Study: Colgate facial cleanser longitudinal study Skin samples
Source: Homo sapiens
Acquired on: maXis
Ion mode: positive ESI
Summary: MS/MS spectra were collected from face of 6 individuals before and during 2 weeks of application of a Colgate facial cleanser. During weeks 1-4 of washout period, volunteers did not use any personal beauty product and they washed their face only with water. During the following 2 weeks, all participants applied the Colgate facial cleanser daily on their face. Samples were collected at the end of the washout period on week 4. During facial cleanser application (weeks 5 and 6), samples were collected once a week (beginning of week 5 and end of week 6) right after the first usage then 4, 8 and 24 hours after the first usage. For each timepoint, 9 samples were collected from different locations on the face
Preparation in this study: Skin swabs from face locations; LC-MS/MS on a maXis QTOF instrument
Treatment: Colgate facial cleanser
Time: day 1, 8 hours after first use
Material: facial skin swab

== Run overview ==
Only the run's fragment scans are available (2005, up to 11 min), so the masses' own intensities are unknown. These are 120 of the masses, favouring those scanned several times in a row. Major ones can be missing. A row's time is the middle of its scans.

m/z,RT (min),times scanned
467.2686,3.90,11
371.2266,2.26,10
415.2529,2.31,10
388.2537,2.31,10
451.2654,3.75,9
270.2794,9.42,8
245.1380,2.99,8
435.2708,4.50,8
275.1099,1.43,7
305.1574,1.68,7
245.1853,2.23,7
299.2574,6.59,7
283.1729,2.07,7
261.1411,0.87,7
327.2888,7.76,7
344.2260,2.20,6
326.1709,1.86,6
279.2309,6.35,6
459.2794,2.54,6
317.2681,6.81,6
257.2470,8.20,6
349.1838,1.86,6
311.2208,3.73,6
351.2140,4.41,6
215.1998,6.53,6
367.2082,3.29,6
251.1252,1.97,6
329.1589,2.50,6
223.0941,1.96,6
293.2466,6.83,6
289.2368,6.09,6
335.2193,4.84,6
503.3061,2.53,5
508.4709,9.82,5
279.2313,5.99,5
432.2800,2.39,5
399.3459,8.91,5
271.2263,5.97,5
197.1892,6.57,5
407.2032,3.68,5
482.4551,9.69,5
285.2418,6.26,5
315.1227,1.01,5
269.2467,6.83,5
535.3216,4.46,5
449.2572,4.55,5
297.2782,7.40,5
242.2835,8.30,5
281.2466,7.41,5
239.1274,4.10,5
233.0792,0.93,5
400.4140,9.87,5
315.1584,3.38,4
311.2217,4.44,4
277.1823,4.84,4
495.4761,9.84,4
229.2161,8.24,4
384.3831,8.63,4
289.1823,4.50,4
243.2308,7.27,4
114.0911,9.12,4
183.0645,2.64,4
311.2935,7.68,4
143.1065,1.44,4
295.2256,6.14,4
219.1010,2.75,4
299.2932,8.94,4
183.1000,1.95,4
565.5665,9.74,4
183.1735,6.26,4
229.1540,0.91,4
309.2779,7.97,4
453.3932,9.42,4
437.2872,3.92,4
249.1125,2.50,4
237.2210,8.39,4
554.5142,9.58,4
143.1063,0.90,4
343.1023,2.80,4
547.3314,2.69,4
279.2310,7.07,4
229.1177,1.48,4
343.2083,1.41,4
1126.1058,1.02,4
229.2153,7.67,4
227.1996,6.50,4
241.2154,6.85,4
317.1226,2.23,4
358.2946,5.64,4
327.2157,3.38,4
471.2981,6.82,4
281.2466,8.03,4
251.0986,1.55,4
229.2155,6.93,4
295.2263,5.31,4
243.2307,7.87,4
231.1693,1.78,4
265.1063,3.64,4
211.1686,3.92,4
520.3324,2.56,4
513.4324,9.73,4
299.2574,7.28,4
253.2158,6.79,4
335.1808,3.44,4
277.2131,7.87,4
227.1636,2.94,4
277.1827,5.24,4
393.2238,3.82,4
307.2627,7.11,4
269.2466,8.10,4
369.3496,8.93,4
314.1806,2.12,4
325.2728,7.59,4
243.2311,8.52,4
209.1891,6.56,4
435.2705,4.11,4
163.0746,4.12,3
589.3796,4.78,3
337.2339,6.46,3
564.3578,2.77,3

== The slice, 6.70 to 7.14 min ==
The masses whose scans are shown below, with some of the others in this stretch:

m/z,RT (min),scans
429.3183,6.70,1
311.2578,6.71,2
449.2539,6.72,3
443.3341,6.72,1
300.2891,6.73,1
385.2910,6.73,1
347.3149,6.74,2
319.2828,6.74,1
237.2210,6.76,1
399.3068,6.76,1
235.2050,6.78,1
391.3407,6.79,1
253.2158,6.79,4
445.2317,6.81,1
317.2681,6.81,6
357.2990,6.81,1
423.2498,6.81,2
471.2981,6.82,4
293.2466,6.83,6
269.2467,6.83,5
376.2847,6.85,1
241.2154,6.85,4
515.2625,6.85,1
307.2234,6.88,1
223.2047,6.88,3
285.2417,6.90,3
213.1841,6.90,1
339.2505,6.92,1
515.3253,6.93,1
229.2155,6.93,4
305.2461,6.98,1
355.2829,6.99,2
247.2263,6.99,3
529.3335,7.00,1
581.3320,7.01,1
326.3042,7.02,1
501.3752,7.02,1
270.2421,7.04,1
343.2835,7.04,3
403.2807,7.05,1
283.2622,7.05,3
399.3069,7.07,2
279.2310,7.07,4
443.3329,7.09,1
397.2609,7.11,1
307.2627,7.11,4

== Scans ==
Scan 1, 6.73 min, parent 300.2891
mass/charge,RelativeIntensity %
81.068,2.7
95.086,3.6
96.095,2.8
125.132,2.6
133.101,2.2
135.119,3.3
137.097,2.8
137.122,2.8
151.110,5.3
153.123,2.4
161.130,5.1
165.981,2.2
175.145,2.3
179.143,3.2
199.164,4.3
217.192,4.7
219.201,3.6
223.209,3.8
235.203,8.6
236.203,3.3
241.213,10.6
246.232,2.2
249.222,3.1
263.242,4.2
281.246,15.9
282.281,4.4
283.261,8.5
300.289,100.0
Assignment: Best ion formula, uncertain: C18H38NO2+.

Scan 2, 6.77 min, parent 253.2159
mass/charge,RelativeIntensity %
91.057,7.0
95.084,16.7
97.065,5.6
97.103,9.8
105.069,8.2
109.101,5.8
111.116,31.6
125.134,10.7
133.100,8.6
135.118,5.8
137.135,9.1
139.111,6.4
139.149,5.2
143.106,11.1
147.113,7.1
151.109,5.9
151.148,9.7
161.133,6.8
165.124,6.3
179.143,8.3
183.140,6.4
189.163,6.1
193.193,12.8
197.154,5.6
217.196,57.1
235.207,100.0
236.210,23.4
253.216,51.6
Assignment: Composition C16H29O2+; not identified further. (p = 0.99).
Annotated peaks:
95.084 = C7H11+ loss of C9H18O2
97.065 = C6H9O+ loss of C10H20O
105.069 = C8H9+
109.101 = C8H13+ loss of C8H16O2
111.116 = C8H15+ loss of C8H14O2
133.100 = C10H13+
139.111 = C9H15O+ loss of C7H14O
143.106 = C8H15O2+ loss of C8H14
151.148 = C11H19+ loss of C5H10O2
179.143 = C12H19O+ loss of C4H10O
189.163 = C14H21+
193.193 = C14H25+ loss of C2H4O2
197.154 = C12H21O2+ loss of C4H8
217.196 = C16H25+ loss of 2 H2O
235.207 = C16H27O+ loss of H2O
253.216 = C16H29O2+ precursor

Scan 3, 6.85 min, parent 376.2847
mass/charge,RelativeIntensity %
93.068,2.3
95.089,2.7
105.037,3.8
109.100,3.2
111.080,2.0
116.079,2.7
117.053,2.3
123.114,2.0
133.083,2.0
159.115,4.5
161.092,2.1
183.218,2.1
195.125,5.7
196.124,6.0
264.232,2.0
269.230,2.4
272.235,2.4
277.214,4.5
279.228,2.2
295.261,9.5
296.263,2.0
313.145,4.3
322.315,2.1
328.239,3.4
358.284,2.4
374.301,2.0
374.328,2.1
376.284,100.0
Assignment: Best ion formula, uncertain: C23H38NO3+.

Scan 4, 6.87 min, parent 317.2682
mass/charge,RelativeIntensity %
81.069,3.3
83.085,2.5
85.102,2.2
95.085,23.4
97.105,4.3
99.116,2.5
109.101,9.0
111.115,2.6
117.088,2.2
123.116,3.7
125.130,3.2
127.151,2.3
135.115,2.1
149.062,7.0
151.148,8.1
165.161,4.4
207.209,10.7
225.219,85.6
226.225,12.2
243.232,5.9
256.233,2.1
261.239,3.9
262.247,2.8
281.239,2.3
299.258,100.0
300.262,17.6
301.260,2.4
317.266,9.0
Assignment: Probably MG 15:0, C18H36O4, as [M+H]+. (p = 0.80).
Annotated peaks:
95.085 = C7H11+
109.101 = C8H13+
151.148 = C11H19+
207.209 = C15H27+
225.219 = C15H29O+ loss of C3H8O3
243.232 = C15H31O2+ loss of C3H6O2
299.258 = C18H35O3+ loss of H2O
317.266 = C18H37O4+ precursor

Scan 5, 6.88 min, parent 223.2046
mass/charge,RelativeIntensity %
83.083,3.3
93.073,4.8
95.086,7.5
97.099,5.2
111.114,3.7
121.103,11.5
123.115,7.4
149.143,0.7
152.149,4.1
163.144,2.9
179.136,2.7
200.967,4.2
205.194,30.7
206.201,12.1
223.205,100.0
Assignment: Composition C15H27O+; not identified further. A better scan would help confirm this. (p = 0.98).
Annotated peaks:
95.086 = C7H11+ loss of C8H16O
123.115 = C9H15+ loss of C6H12O
205.194 = C15H25+ loss of H2O
223.205 = C15H27O+ precursor

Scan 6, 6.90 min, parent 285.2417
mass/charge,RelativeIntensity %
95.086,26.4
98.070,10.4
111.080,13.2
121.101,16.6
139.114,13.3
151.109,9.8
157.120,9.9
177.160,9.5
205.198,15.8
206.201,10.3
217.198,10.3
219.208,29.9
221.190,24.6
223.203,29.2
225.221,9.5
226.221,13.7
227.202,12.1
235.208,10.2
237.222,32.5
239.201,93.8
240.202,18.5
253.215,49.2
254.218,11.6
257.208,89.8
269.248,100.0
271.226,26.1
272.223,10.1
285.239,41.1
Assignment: Composition C17H33O3+; not identified further. A better scan would help confirm this.

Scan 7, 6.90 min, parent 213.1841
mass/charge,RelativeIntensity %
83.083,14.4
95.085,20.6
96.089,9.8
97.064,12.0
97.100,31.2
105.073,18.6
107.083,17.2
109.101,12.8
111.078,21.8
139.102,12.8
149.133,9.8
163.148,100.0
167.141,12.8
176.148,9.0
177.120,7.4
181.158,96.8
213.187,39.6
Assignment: A weak lead: FA 12:1 methyl ester, C13H24O2, [M+H]+. (p = 0.60).
Annotated peaks:
95.085 = C7H11+ loss of C6H14O2
97.064 = C6H9O+ loss of C7H16O
97.100 = C7H13+ loss of C6H12O2
109.101 = C8H13+ loss of C5H12O2
149.133 = C11H17+
163.148 = C12H19+
181.158 = C12H21O+ loss of CH4O
213.187 = C13H25O2+ precursor

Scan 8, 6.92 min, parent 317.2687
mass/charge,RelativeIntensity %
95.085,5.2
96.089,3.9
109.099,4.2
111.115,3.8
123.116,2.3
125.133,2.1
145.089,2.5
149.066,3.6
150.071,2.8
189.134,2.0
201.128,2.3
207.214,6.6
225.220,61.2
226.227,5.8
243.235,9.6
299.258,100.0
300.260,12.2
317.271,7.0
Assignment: Probably MG 15:0, C18H36O4, as [M+H]+. (p = 0.79).
Annotated peaks:
95.085 = C7H11+
225.220 = C15H29O+ loss of C3H8O3
299.258 = C18H35O3+ loss of H2O
317.271 = C18H37O4+ precursor

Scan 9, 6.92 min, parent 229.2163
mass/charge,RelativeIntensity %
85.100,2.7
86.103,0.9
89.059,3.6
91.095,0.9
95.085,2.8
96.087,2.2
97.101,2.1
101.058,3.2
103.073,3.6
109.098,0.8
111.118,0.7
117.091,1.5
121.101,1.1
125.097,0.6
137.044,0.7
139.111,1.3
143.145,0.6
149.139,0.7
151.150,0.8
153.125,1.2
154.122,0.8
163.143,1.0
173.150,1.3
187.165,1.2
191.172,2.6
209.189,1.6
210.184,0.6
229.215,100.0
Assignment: Composition C14H29O2+; not identified further.

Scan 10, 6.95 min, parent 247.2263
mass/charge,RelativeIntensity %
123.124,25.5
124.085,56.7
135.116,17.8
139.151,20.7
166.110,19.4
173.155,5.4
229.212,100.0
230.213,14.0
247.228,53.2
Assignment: Best ion formula, uncertain: C14H31O3+. A better scan would help confirm this.

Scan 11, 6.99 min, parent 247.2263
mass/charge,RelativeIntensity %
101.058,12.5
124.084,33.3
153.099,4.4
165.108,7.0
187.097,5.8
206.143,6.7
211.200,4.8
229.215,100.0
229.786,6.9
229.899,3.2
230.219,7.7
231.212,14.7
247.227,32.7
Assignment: Best ion formula, uncertain: C14H31O3+. A better scan would help confirm this. (p = 0.87).
Annotated peaks:
101.058 = C5H9O2+
229.215 = C14H29O2+ loss of H2O
247.227 = C14H31O3+ precursor

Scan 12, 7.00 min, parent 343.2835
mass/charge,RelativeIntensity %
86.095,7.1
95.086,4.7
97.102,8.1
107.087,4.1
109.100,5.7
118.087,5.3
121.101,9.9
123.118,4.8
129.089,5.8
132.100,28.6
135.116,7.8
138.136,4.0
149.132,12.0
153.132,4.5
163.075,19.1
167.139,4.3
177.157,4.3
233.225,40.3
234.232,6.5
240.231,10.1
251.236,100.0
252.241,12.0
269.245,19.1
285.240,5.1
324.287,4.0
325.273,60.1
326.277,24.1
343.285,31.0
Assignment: C20H39O4+; most likely C20H38O4 as [M+H]+. No structure assigned. (p = 0.95). Class: Glycerolipids.
Annotated peaks:
95.086 = C7H11+
109.100 = C8H13+
121.101 = C9H13+
129.089 = C7H13O2+
135.116 = C10H15+
149.132 = C11H17+
233.225 = C17H29+
251.236 = C17H31O+ loss of C3H8O3
269.245 = C17H33O2+ loss of C3H6O2
285.240 = C17H33O3+ loss of C3H6O
325.273 = C20H37O3+ loss of H2O
343.285 = C20H39O4+ precursor

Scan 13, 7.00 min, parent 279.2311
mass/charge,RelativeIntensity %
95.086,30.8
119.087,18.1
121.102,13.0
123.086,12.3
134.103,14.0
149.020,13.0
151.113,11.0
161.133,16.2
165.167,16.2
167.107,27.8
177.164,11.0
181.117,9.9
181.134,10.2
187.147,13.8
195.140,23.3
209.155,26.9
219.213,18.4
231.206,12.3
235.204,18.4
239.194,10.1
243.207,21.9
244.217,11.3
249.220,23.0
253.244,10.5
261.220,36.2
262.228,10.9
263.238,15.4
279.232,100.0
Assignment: Composition C18H31O2+; not identified further.

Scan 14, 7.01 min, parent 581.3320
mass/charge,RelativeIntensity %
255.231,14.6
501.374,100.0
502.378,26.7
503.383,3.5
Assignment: C26H54NaO10S+; most likely C26H54O10S as [M+Na]+. No structure assigned. (p = 0.89).
Structure candidates for C26H54O10S [M+Na]+, most likely first:
0.46 CCCCCCCCCCCCCCOCCOCCOCCOCCOCCOCCOS(=O)(=O)O
0.54 other
Annotated peaks:
255.231 = C16H31O2+
501.374 = C26H54NaO7+ loss of SO3

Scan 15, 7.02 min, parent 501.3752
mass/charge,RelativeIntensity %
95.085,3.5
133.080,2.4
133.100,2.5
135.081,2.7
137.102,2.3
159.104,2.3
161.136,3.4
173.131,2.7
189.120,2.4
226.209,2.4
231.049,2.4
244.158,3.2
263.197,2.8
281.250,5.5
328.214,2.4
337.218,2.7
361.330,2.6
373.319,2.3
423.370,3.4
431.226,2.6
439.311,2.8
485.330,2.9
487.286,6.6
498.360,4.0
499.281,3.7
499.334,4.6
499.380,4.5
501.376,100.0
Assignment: Best ion formula, uncertain: C26H54NaO7+. This ion alone may not settle the call.

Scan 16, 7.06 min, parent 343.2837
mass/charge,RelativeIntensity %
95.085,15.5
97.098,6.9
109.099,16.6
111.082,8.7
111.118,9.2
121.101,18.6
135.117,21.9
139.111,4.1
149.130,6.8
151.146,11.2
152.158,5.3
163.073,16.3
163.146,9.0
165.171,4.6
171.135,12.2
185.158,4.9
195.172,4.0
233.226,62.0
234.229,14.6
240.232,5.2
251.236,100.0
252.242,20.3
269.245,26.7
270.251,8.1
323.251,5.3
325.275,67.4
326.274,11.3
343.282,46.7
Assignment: C20H39O4+; most likely C20H38O4 as [M+H]+. No structure assigned. (p = 0.96). Class: Glycerolipids.
Annotated peaks:
95.085 = C7H11+
121.101 = C9H13+
135.117 = C10H15+
139.111 = C9H15O+
233.226 = C17H29+
251.236 = C17H31O+ loss of C3H8O3
269.245 = C17H33O2+ loss of C3H6O2
325.275 = C20H37O3+ loss of H2O
343.282 = C20H39O4+ precursor

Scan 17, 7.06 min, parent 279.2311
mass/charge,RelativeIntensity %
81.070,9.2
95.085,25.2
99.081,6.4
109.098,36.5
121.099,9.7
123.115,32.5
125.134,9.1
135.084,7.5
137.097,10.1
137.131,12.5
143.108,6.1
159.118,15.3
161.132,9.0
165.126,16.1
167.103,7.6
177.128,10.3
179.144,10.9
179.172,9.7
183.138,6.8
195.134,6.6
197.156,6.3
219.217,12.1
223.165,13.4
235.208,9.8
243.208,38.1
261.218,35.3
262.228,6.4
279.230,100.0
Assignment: Composition C18H31O2+; not identified further.

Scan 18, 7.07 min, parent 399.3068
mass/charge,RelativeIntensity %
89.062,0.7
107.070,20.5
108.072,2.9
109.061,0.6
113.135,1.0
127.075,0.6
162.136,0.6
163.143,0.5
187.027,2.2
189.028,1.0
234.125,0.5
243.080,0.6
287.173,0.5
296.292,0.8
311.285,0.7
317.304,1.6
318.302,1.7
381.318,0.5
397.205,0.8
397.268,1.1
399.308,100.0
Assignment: C21H44NaO5+; most likely C21H44O5 as [M+Na]+. No structure assigned. This ion alone may not settle the call. (p = 0.90).
Annotated peaks:
107.070 = C4H11O3+
317.304 = C19H41O3+ loss of C2H3NaO2
399.308 = C21H44NaO5+ precursor

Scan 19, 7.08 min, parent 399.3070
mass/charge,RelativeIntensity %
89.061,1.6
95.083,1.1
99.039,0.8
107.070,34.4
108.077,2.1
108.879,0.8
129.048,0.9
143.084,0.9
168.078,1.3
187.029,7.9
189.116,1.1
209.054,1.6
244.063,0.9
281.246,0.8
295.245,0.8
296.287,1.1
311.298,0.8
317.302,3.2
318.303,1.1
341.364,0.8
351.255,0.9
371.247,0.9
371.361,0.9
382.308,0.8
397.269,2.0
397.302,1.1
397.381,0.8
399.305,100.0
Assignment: C21H44NaO5+; most likely C21H44O5 as [M+Na]+. No structure assigned. This ion alone may not settle the call. (p = 0.90).
Annotated peaks:
107.070 = C4H11O3+
317.302 = C19H41O3+ loss of C2H3NaO2
399.305 = C21H44NaO5+ precursor

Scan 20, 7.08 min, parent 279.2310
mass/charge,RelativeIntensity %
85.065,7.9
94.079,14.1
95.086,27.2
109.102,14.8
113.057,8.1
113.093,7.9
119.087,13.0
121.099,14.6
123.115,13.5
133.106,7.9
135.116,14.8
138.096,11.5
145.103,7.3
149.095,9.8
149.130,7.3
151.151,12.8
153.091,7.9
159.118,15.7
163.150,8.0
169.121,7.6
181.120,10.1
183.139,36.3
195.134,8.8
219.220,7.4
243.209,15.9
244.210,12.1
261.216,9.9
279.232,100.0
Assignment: Composition C18H31O2+; not identified further.

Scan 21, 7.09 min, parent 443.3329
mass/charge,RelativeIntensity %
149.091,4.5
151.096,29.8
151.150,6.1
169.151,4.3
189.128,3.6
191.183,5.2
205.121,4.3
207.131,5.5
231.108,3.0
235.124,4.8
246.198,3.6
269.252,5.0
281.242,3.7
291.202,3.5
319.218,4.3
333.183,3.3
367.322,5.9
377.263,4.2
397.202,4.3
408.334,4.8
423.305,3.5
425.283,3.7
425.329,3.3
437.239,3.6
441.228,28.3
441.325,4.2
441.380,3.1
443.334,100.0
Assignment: Best ion formula, uncertain: C23H48NaO6+. This ion alone may not settle the call.

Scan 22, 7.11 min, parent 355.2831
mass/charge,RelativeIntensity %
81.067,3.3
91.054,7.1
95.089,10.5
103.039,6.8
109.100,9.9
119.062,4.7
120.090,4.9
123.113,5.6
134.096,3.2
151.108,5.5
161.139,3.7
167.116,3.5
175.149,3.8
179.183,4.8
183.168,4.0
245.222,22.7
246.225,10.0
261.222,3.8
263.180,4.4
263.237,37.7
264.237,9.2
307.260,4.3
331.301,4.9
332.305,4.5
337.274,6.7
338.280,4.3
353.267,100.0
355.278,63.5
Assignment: Candidate ion formulas, none certain: C21H39O4+ 0.93. If right, neutral C21H38O4, [M+H]+. If C21H39O4+: assigned ions: 337.274 C21H37O3+, 307.260 C20H35O2+, 263.237 C18H31O+, 109.100 C8H13+, 103.039 C4H7O3+, 91.054 C7H7+. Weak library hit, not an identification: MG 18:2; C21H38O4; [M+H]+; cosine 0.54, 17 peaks.

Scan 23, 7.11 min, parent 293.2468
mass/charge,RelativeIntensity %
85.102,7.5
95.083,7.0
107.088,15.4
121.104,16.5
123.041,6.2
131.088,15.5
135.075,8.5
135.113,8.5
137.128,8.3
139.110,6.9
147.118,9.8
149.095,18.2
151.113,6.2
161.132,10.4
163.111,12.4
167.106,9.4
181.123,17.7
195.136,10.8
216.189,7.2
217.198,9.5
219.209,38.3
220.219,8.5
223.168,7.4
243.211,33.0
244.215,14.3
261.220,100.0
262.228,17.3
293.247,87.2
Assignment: A weak lead: FA 18:3 methyl ester, C19H32O2, [M+H]+. (p = 0.67).
Annotated peaks:
149.095 = C10H13O+ loss of C9H20O
161.132 = C12H17+ loss of C7H16O2
163.111 = C11H15O+ loss of C8H18O
167.106 = C10H15O2+ loss of C9H18
181.123 = C11H17O2+ loss of C8H16
195.136 = C12H19O2+ loss of C7H14
219.209 = C16H27+ loss of C3H6O2
223.168 = C14H23O2+ loss of C5H10
243.211 = C18H27+
261.220 = C18H29O+ loss of CH4O
293.247 = C19H33O2+ precursor

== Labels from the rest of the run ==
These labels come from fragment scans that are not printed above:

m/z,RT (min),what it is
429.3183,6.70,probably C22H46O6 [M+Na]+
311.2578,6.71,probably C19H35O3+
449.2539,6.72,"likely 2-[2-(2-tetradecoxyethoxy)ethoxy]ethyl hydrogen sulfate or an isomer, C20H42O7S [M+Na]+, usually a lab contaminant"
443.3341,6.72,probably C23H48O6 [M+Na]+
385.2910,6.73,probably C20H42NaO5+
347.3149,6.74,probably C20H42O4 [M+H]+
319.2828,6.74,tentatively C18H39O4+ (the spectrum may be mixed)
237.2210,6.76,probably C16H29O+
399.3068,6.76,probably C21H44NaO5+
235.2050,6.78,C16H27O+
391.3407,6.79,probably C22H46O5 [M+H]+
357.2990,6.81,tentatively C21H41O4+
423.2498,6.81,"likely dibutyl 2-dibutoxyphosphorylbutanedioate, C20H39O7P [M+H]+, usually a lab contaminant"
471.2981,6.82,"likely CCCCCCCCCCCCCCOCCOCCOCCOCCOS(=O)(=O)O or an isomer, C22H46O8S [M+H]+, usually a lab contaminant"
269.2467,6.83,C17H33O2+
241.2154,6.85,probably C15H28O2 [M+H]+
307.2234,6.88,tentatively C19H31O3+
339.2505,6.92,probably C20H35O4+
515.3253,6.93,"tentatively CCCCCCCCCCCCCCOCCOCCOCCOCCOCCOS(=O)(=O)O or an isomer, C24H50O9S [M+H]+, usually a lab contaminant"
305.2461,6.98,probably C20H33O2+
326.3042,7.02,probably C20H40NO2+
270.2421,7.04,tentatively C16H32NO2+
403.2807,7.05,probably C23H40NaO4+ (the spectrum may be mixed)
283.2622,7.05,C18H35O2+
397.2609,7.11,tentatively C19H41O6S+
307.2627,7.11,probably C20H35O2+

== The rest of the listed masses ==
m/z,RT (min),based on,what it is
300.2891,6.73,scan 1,tentatively C18H38NO2+
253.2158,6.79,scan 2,C16H29O2+
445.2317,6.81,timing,"probably [M+Na]+ of the molecule that gives 423.2498 (likely dibutyl 2-dibutoxyphosphorylbutanedioate), usually a lab contaminant"
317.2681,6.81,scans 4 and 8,"likely MG 15:0, C18H36O4 [M+H]+"
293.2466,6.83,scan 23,"tentatively FA 18:3 methyl ester, C19H32O2 [M+H]+"
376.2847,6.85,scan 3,tentatively C23H38NO3+
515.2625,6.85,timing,"probably [M+2Na-H]+ of the molecule that gives 471.2981 (likely CCCCCCCCCCCCCCOCCOCCOCCOCCOS(=O)(=O)O or an isomer), usually a lab contaminant"
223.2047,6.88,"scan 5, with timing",probably [M+H-H2O]+ of the molecule that gives 241.2154 (C15H28O2)
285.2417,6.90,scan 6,probably C17H33O3+
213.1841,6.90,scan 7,"tentatively FA 12:1 methyl ester, C13H24O2 [M+H]+"
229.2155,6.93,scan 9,probably C14H29O2+
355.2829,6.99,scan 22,not assigned
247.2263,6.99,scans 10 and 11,tentatively C14H31O3+
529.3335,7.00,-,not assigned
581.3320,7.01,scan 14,probably C26H54O10S [M+Na]+
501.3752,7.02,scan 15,tentatively C26H54NaO7+
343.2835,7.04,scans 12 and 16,probably C20H38O4 [M+H]+
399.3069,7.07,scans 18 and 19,probably C21H44O5 [M+Na]+
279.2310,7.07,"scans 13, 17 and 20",probably C18H31O2+
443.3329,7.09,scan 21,tentatively C23H48NaO6+

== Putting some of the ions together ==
- At 6.81 min, 2 masses probably come from one molecule, likely dibutyl 2-dibutoxyphosphorylbutanedioate (C20H39O7P), usually a lab contaminant: 423.2498 [M+H]+ and 445.2317 [M+Na]+.
- At 6.82 min, 2 masses probably come from one molecule, likely CCCCCCCCCCCCCCOCCOCCOCCOCCOS(=O)(=O)O or an isomer (C22H46O8S), usually a lab contaminant: 471.2981 [M+H]+ and 515.2625 [M+2Na-H]+.
- At 6.85 min, 2 masses probably come from one molecule, C15H28O2: 241.2154 [M+H]+ and 223.2047 [M+H-H2O]+.